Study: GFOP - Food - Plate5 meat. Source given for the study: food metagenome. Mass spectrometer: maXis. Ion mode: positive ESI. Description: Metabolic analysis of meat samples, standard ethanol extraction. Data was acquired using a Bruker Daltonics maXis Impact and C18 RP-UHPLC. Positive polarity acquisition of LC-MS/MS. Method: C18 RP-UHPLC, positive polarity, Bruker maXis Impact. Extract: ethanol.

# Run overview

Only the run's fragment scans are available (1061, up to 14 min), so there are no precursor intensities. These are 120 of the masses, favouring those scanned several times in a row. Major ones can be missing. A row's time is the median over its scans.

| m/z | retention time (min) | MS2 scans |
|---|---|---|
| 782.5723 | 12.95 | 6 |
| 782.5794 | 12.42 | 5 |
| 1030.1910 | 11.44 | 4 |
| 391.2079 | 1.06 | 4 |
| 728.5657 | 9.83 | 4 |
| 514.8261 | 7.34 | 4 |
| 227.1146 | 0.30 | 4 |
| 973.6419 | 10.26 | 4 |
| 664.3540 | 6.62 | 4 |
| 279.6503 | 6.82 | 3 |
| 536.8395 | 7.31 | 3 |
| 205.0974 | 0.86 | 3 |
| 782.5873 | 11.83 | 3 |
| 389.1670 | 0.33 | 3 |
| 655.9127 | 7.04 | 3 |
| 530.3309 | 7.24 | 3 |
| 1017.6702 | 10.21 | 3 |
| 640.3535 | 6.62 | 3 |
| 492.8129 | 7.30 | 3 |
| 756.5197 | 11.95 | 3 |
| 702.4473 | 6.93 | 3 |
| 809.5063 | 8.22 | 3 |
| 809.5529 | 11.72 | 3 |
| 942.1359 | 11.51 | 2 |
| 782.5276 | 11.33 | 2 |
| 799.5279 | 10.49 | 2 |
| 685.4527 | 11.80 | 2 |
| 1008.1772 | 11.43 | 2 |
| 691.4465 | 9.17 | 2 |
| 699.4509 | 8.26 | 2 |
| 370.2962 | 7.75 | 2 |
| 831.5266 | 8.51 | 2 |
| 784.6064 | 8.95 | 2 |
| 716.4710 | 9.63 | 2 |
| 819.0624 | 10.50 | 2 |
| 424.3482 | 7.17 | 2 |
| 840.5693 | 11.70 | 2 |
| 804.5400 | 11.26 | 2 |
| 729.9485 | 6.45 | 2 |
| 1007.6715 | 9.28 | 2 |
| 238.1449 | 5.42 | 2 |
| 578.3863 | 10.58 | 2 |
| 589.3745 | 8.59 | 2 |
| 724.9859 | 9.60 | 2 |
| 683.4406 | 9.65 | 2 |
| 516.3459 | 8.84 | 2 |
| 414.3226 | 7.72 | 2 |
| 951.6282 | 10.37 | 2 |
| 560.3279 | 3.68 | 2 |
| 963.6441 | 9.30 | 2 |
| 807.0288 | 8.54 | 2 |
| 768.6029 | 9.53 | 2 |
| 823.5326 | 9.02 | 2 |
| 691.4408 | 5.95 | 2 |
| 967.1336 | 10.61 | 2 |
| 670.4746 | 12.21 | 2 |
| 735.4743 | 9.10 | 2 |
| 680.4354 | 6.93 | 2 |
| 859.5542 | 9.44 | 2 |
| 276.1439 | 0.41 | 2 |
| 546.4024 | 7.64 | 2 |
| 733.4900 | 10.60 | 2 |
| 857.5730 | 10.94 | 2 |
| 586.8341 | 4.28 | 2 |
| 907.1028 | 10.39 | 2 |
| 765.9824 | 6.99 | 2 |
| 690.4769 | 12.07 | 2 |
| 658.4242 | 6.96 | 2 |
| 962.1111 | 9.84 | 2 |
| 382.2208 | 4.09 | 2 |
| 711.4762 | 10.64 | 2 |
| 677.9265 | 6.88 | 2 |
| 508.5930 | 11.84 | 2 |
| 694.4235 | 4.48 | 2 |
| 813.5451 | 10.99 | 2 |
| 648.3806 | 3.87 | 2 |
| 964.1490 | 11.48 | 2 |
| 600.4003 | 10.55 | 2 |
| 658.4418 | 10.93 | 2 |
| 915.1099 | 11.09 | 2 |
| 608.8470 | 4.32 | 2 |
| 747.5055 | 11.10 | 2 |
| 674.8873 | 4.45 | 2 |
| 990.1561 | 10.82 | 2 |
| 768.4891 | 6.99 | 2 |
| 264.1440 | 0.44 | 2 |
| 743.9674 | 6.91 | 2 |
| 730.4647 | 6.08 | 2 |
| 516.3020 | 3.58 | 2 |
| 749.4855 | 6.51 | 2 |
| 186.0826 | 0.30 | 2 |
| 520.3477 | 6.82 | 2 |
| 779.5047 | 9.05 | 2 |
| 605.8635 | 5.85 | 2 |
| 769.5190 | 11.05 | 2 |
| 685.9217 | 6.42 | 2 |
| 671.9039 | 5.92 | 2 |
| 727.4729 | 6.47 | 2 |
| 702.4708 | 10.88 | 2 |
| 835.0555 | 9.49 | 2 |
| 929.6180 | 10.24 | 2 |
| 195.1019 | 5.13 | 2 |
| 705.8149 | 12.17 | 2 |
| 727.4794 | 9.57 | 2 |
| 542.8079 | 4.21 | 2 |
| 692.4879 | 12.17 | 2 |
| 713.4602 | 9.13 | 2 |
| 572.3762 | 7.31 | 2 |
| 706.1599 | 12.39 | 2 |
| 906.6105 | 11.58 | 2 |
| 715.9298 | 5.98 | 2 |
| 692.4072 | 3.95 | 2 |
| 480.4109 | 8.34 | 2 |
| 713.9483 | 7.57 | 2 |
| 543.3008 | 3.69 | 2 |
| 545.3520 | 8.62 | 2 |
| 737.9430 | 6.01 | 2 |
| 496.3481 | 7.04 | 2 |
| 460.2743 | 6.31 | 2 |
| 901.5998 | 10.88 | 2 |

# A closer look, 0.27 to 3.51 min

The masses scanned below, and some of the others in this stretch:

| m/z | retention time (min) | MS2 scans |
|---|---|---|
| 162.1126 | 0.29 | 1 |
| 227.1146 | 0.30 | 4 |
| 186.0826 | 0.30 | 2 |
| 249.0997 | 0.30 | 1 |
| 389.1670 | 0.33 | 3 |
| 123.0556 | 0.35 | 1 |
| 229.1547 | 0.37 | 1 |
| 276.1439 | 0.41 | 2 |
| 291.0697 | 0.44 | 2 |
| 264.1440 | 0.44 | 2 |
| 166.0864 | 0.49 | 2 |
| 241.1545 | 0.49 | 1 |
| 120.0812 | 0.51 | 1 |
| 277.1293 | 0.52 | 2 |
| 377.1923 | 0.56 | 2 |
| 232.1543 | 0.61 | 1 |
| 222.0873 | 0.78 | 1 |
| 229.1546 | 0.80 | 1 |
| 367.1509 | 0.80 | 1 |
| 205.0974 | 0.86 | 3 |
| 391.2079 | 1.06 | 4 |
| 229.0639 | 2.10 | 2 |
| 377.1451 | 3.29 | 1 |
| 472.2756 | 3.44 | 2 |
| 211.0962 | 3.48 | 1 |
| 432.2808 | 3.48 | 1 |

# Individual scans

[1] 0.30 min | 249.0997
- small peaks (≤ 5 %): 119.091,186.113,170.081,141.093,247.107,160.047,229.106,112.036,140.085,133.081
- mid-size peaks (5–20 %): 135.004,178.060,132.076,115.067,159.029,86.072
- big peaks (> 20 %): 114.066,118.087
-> Composition C9H14N4NaO3+; not identified further. This ion alone may not settle the call. Estimated probability 0.93.
Fragment ions: 86.072 = C3H8N3+; 114.066 = C4H8N3O+; 118.087 = C5H12NO2+; 132.076 = C4H10N3O2+; 159.029 = C5H4N4NaO+ (loss of C4H10O2); 178.060 = C6H9N3NaO2+ (loss of C3H5NO)

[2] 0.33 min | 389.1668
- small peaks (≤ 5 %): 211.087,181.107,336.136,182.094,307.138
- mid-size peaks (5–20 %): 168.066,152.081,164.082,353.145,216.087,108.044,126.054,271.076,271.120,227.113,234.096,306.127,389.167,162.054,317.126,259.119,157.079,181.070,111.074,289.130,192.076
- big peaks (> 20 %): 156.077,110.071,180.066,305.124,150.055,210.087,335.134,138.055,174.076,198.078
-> Likely formula C15H24N4O8 ([M+H]+, ion C15H25N4O8+). Estimated probability 0.99. Likely class: Peptidomimetics.
Structure candidates for C15H24N4O8 [M+H]+, most likely first: 0.17 O=C(CCNCC(=O)C(O)C(O)C(O)CO)NC(Cc1cnc[nH]1)C(=O)O (in silico); 0.03 O=C(CCNCC1(O)OC(CO)C(O)C1O)NC(Cc1cnc[nH]1)C(=O)O (in silico); 0.80 something else
Fragment ions: 108.044 = C6H6NO+; 110.071 = C5H8N3+; 138.055 = C7H8NO2+; 150.055 = C8H8NO2+; 152.081 = C7H10N3O+; 156.077 = C6H10N3O2+; 164.082 = C8H10N3O+; 168.066 = C8H10NO3+; 174.076 = C7H12NO4+; 180.066 = C9H10NO3+; 182.094 = C8H12N3O2+; 192.076 = C9H10N3O2+; 198.078 = C9H12NO4+; 210.087 = C9H12N3O3+; 211.087 = C13H11N2O+; 216.087 = C9H14NO5+; 234.096 = C9H16NO6+; 335.134 = C15H19N4O5+ (loss of 3 H2O); 353.145 = C15H21N4O6+ (loss of 2 H2O); 389.167 = precursor

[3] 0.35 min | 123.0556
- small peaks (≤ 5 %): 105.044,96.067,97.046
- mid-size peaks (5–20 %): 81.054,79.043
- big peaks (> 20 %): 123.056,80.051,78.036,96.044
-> Best structure, with high confidence: Nicotinamide, NC(=O)c1cccnc1 (C6H6N2O, [M+H]+). Estimated probability 0.91.
Structure candidates for C6H6N2O [M+H]+, most likely first: 0.91 Nicotinamide, NC(=O)c1cccnc1; 0.09 something else
Fragment ions: 78.036 = C5H4N+ (loss of CH3NO); 80.051 = C5H6N+ (loss of HNCO); 96.044 = C5H6NO+ (loss of HCN); 105.044 = C6H5N2+ (loss of H2O); 123.056 = precursor

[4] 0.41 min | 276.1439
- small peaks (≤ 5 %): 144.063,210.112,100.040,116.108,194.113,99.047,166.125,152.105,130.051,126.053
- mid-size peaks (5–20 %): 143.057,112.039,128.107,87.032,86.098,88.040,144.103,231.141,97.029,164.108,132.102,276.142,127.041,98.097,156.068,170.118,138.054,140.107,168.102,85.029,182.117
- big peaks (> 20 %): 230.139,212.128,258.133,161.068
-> Composition C12H22NO6+; not identified further. Estimated probability 1.00. Likely class: Carboxylic acids and derivatives.
Fragment ions: 85.029 = C4H5O2+; 86.098 = C5H12N+; 88.040 = C3H6NO2+; 97.029 = C5H5O2+; 98.097 = C6H12N+; 100.040 = C4H6NO2+; 112.039 = C5H6NO2+; 116.108 = C6H14NO+; 128.107 = C7H14NO+; 132.102 = C6H14NO2+; 138.054 = C7H8NO2+; 140.107 = C8H14NO+; 144.103 = C7H14NO2+; 156.068 = C7H10NO3+; 164.108 = C10H14NO+; 168.102 = C9H14NO2+; 170.118 = C9H16NO2+; 182.117 = C10H16NO2+ (loss of C2H6O4); 210.112 = C11H16NO3+; 212.128 = C11H18NO3+ (loss of CH2O2 + H2O); 230.139 = C11H20NO4+ (loss of CH2O2); 258.133 = C12H20NO5+ (loss of H2O); 276.142 = precursor

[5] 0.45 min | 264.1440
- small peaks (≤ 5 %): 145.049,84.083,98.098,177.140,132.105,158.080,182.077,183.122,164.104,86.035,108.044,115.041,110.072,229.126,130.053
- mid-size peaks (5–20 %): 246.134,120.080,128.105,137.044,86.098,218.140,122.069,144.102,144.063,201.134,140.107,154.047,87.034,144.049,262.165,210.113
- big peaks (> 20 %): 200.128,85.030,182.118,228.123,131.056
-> Likely formula C11H21NO6 ([M+H]+, ion C11H22NO6+). Estimated probability 0.95. Likely class: Carboxylic acids and derivatives.
Structure candidates for C11H21NO6 [M+H]+, most likely first: 0.19 CC(C)CC(NCC(=O)C(O)C(O)CO)C(=O)O; 0.16 CC(C)CC(NCC1(O)OCC(O)C1O)C(=O)O (in silico); 0.65 something else
Fragment ions: 84.083 = C5H10N+; 85.030 = C4H5O2+; 86.098 = C5H12N+; 98.098 = C6H12N+; 120.080 = C8H10N+; 137.044 = C4H9O5+; 140.107 = C8H14NO+; 144.102 = C7H14NO2+; 145.049 = C6H9O4+; 182.118 = C10H16NO2+; 200.128 = C10H18NO3+ (loss of CH2O2 + H2O); 210.113 = C11H16NO3+ (loss of 3 H2O); 218.140 = C10H20NO4+ (loss of CH2O2); 228.123 = C11H18NO4+ (loss of 2 H2O); 246.134 = C11H20NO5+ (loss of H2O)

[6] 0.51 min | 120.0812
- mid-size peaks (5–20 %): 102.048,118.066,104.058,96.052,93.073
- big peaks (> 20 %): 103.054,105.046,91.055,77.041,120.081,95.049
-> Composition C8H10N+; not identified further. Possibly formed in the source. Estimated probability 1.00.
Fragment ions: 77.041 = C6H5+ (loss of C2H5N); 91.055 = C7H7+ (loss of CH3N); 103.054 = C8H7+ (loss of NH3); 120.081 = precursor

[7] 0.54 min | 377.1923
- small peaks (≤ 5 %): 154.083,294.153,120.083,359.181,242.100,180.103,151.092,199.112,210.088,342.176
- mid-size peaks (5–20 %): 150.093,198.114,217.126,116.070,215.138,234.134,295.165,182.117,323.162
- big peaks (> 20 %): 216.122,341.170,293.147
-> Likely formula C16H28N2O8 ([M+H]+, ion C16H29N2O8+). Estimated probability 0.99. Likely class: Carboxylic acids and derivatives.
Structure candidates for C16H28N2O8 [M+H]+, most likely first: 0.14 CC(C)C(NCC(=O)C(O)C(O)C(O)CO)C(=O)N1CCCC1C(=O)O (in silico); 0.86 something else
Fragment ions: 116.070 = C5H10NO2+; 120.083 = C8H10N+; 150.093 = C9H12NO+; 182.117 = C10H16NO2+; 198.114 = C10H16NO3+; 215.138 = C10H19N2O3+; 216.122 = C10H18NO4+; 234.134 = C10H20NO5+; 295.165 = C15H23N2O4+; 323.162 = C16H23N2O5+ (loss of 3 H2O); 341.170 = C16H25N2O6+ (loss of 2 H2O)

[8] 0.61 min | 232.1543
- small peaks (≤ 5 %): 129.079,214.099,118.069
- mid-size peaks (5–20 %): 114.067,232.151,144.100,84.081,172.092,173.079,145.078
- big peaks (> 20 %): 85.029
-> Composition C11H22NO4+; not identified further. Estimated probability 1.00. Likely class: Fatty Acyls.
Fragment ions: 84.081 = C5H10N+; 85.029 = C4H5O2+

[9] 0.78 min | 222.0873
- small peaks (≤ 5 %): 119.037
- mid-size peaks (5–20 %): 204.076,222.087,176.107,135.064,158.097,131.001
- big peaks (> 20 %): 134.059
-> Best ion formula, uncertain: C10H12N3O3+. Estimated probability 0.67.
Fragment ions: 134.059 = C8H8NO+ (loss of C2H4N2O2); 204.076 = C10H10N3O2+ (loss of H2O); 222.087 = precursor

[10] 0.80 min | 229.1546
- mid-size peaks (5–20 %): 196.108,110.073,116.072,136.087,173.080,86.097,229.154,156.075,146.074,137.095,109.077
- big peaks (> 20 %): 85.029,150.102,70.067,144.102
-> Composition C11H21N2O3+; not identified further. Estimated probability 0.98.
Fragment ions: 70.067 = C4H8N+; 85.029 = C4H5O2+; 86.097 = C5H12N+; 109.077 = C6H9N2+; 116.072 = C5H10NO2+; 137.095 = C9H13O+ (loss of C2H8N2O2); 144.102 = C7H14NO2+ (loss of C4H7NO); 229.154 = precursor

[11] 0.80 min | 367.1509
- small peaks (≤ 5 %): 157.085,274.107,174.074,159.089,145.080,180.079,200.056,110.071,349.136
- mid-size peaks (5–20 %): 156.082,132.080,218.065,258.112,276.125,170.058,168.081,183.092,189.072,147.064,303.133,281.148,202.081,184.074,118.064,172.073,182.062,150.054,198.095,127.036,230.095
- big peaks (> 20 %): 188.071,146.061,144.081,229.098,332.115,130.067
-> [M+H]+ of C17H22N2O7. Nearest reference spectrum 1-beta-D-Glucopyranosyl-L-tryptophan, O1C(CO)C(O)C(O)C(O)C1n1cc(CC(N)C(=O)O)c2ccccc21; the fit is partial, so an isomer is as likely. Belongs to Nucleoside and nucleotide analogues.
Fragment ions: 118.064 = C8H8N+; 130.067 = C9H8N+; 132.080 = C9H10N+; 144.081 = C10H10N+; 146.061 = C9H8NO+; 156.082 = C11H10N+; 168.081 = C12H10N+; 182.062 = C12H8NO+; 183.092 = C12H11N2+; 188.071 = C11H10NO2+; 218.065 = C8H12NO6+; 229.098 = C13H13N2O2+; 258.112 = C15H16NO3+; 276.125 = C15H18NO4+ (loss of C2H5NO3); 332.115 = C17H18NO6+ (loss of H2O + NH3)

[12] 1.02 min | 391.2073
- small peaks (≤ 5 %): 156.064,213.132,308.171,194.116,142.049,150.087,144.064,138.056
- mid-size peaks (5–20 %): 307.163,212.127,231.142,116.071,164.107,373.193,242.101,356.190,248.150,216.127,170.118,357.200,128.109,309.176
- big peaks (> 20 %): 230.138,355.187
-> Likely formula C17H30N2O8 ([M+H]+, ion C17H31N2O8+). Estimated probability 0.93. Likely class: Carboxylic acids and derivatives.
Structure candidates for C17H30N2O8 [M+H]+, most likely first: 0.17 CC(C)CC(NCC(=O)C(O)C(O)C(O)CO)C(=O)N1CCCC1C(=O)O (in silico); 0.03 CCC(C)C(NCC(=O)C(O)C(O)C(O)CO)C(=O)N1CCCC1C(=O)O (in silico); 0.80 something else
Fragment ions: 116.071 = C5H10NO2+; 128.109 = C7H14NO+; 142.049 = C6H8NO3+; 156.064 = C7H10NO3+; 164.107 = C10H14NO+; 170.118 = C9H16NO2+; 212.127 = C11H18NO3+; 230.138 = C11H20NO4+; 248.150 = C11H22NO5+; 308.171 = C13H26NO7+ (loss of C4H5NO); 355.187 = C17H27N2O6+ (loss of 2 H2O)

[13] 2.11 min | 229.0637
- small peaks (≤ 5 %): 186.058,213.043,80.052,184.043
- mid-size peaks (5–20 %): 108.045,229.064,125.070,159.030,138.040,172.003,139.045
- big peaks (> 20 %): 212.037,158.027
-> Likely formula C9H12N2O3S ([M+H]+, ion C9H13N2O3S+). Estimated probability 0.92.
Fragment ions: 108.045 = C6H6NO+; 125.070 = C6H9N2O+; 158.027 = C6H8NO2S+ (loss of C3H5NO); 184.043 = C8H10NO2S+ (loss of CH3NO); 186.058 = C8H12NO2S+ (loss of HNCO); 212.037 = C9H10NO3S+ (loss of NH3); 229.064 = precursor

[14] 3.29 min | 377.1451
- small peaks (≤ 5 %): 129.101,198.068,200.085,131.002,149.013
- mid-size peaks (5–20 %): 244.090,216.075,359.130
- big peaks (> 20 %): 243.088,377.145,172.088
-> [M+H]+ of Riboflavin (C17H20N4O6); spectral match. Cc1cc2nc3c(O)nc(=O)nc-3n(CC(O)C(O)C(O)CO)c2cc1C Stereochemistry is not determined. (Organoheterocyclic compounds / Pteridines and derivatives).
Fragment ions: 172.088 = C10H10N3+; 198.068 = C11H8N3O+; 377.145 = precursor

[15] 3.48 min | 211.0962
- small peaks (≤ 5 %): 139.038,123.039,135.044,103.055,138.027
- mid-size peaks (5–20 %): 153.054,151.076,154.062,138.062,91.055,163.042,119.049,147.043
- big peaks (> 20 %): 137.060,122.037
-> Likely formula C11H14O4 ([M+H]+, ion C11H15O4+). Estimated probability 0.82.
Structure candidates for C11H14O4 [M+H]+, most likely first: 0.49 COC(=O)CCc1ccc(O)c(OC)c1; 0.51 something else
Fragment ions: 91.055 = C7H7+; 119.049 = C8H7O+ (loss of C3H8O3); 137.060 = C8H9O2+ (loss of C3H6O2); 139.038 = C7H7O3+ (loss of C4H8O); 151.076 = C9H11O2+ (loss of C2H4O2); 153.054 = C8H9O3+ (loss of C3H6O)

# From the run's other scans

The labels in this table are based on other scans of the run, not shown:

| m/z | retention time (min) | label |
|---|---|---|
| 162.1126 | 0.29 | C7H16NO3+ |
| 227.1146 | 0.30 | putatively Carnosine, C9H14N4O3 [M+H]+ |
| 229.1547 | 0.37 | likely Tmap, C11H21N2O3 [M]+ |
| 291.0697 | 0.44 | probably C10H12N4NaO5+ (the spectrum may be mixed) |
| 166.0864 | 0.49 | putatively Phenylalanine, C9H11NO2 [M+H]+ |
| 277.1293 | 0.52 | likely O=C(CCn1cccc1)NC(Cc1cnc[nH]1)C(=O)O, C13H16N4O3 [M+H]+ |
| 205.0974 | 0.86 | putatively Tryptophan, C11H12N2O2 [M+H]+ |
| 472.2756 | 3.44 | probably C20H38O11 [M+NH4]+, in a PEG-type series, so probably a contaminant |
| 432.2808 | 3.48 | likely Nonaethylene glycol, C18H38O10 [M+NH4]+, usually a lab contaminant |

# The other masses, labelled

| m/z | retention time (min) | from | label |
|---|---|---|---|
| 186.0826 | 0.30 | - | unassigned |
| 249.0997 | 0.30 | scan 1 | probably C9H14N4NaO3+ |
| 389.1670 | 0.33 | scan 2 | probably C15H24N4O8 [M+H]+ |
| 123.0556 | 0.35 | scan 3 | Nicotinamide, C6H6N2O [M+H]+ |
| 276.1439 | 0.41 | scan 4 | C12H22NO6+ |
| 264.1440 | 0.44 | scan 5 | probably C11H21NO6 [M+H]+ |
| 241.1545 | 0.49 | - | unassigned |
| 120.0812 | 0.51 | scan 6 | C8H10N+ |
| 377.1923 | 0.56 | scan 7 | probably C16H28N2O8 [M+H]+ |
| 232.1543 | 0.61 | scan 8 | C11H22NO4+ |
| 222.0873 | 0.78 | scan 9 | tentatively C10H12N3O3+ |
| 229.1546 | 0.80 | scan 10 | C11H21N2O3+ |
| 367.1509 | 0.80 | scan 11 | tentatively 1-beta-D-Glucopyranosyl-L-tryptophan or an isomer, C17H22N2O7 [M+H]+ |
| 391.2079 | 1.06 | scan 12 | probably C17H30N2O8 [M+H]+ |
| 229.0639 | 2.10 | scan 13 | probably C9H12N2O3S [M+H]+ |
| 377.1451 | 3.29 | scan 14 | putatively Riboflavin, C17H20N4O6 [M+H]+ |
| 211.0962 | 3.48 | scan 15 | probably C11H14O4 [M+H]+ |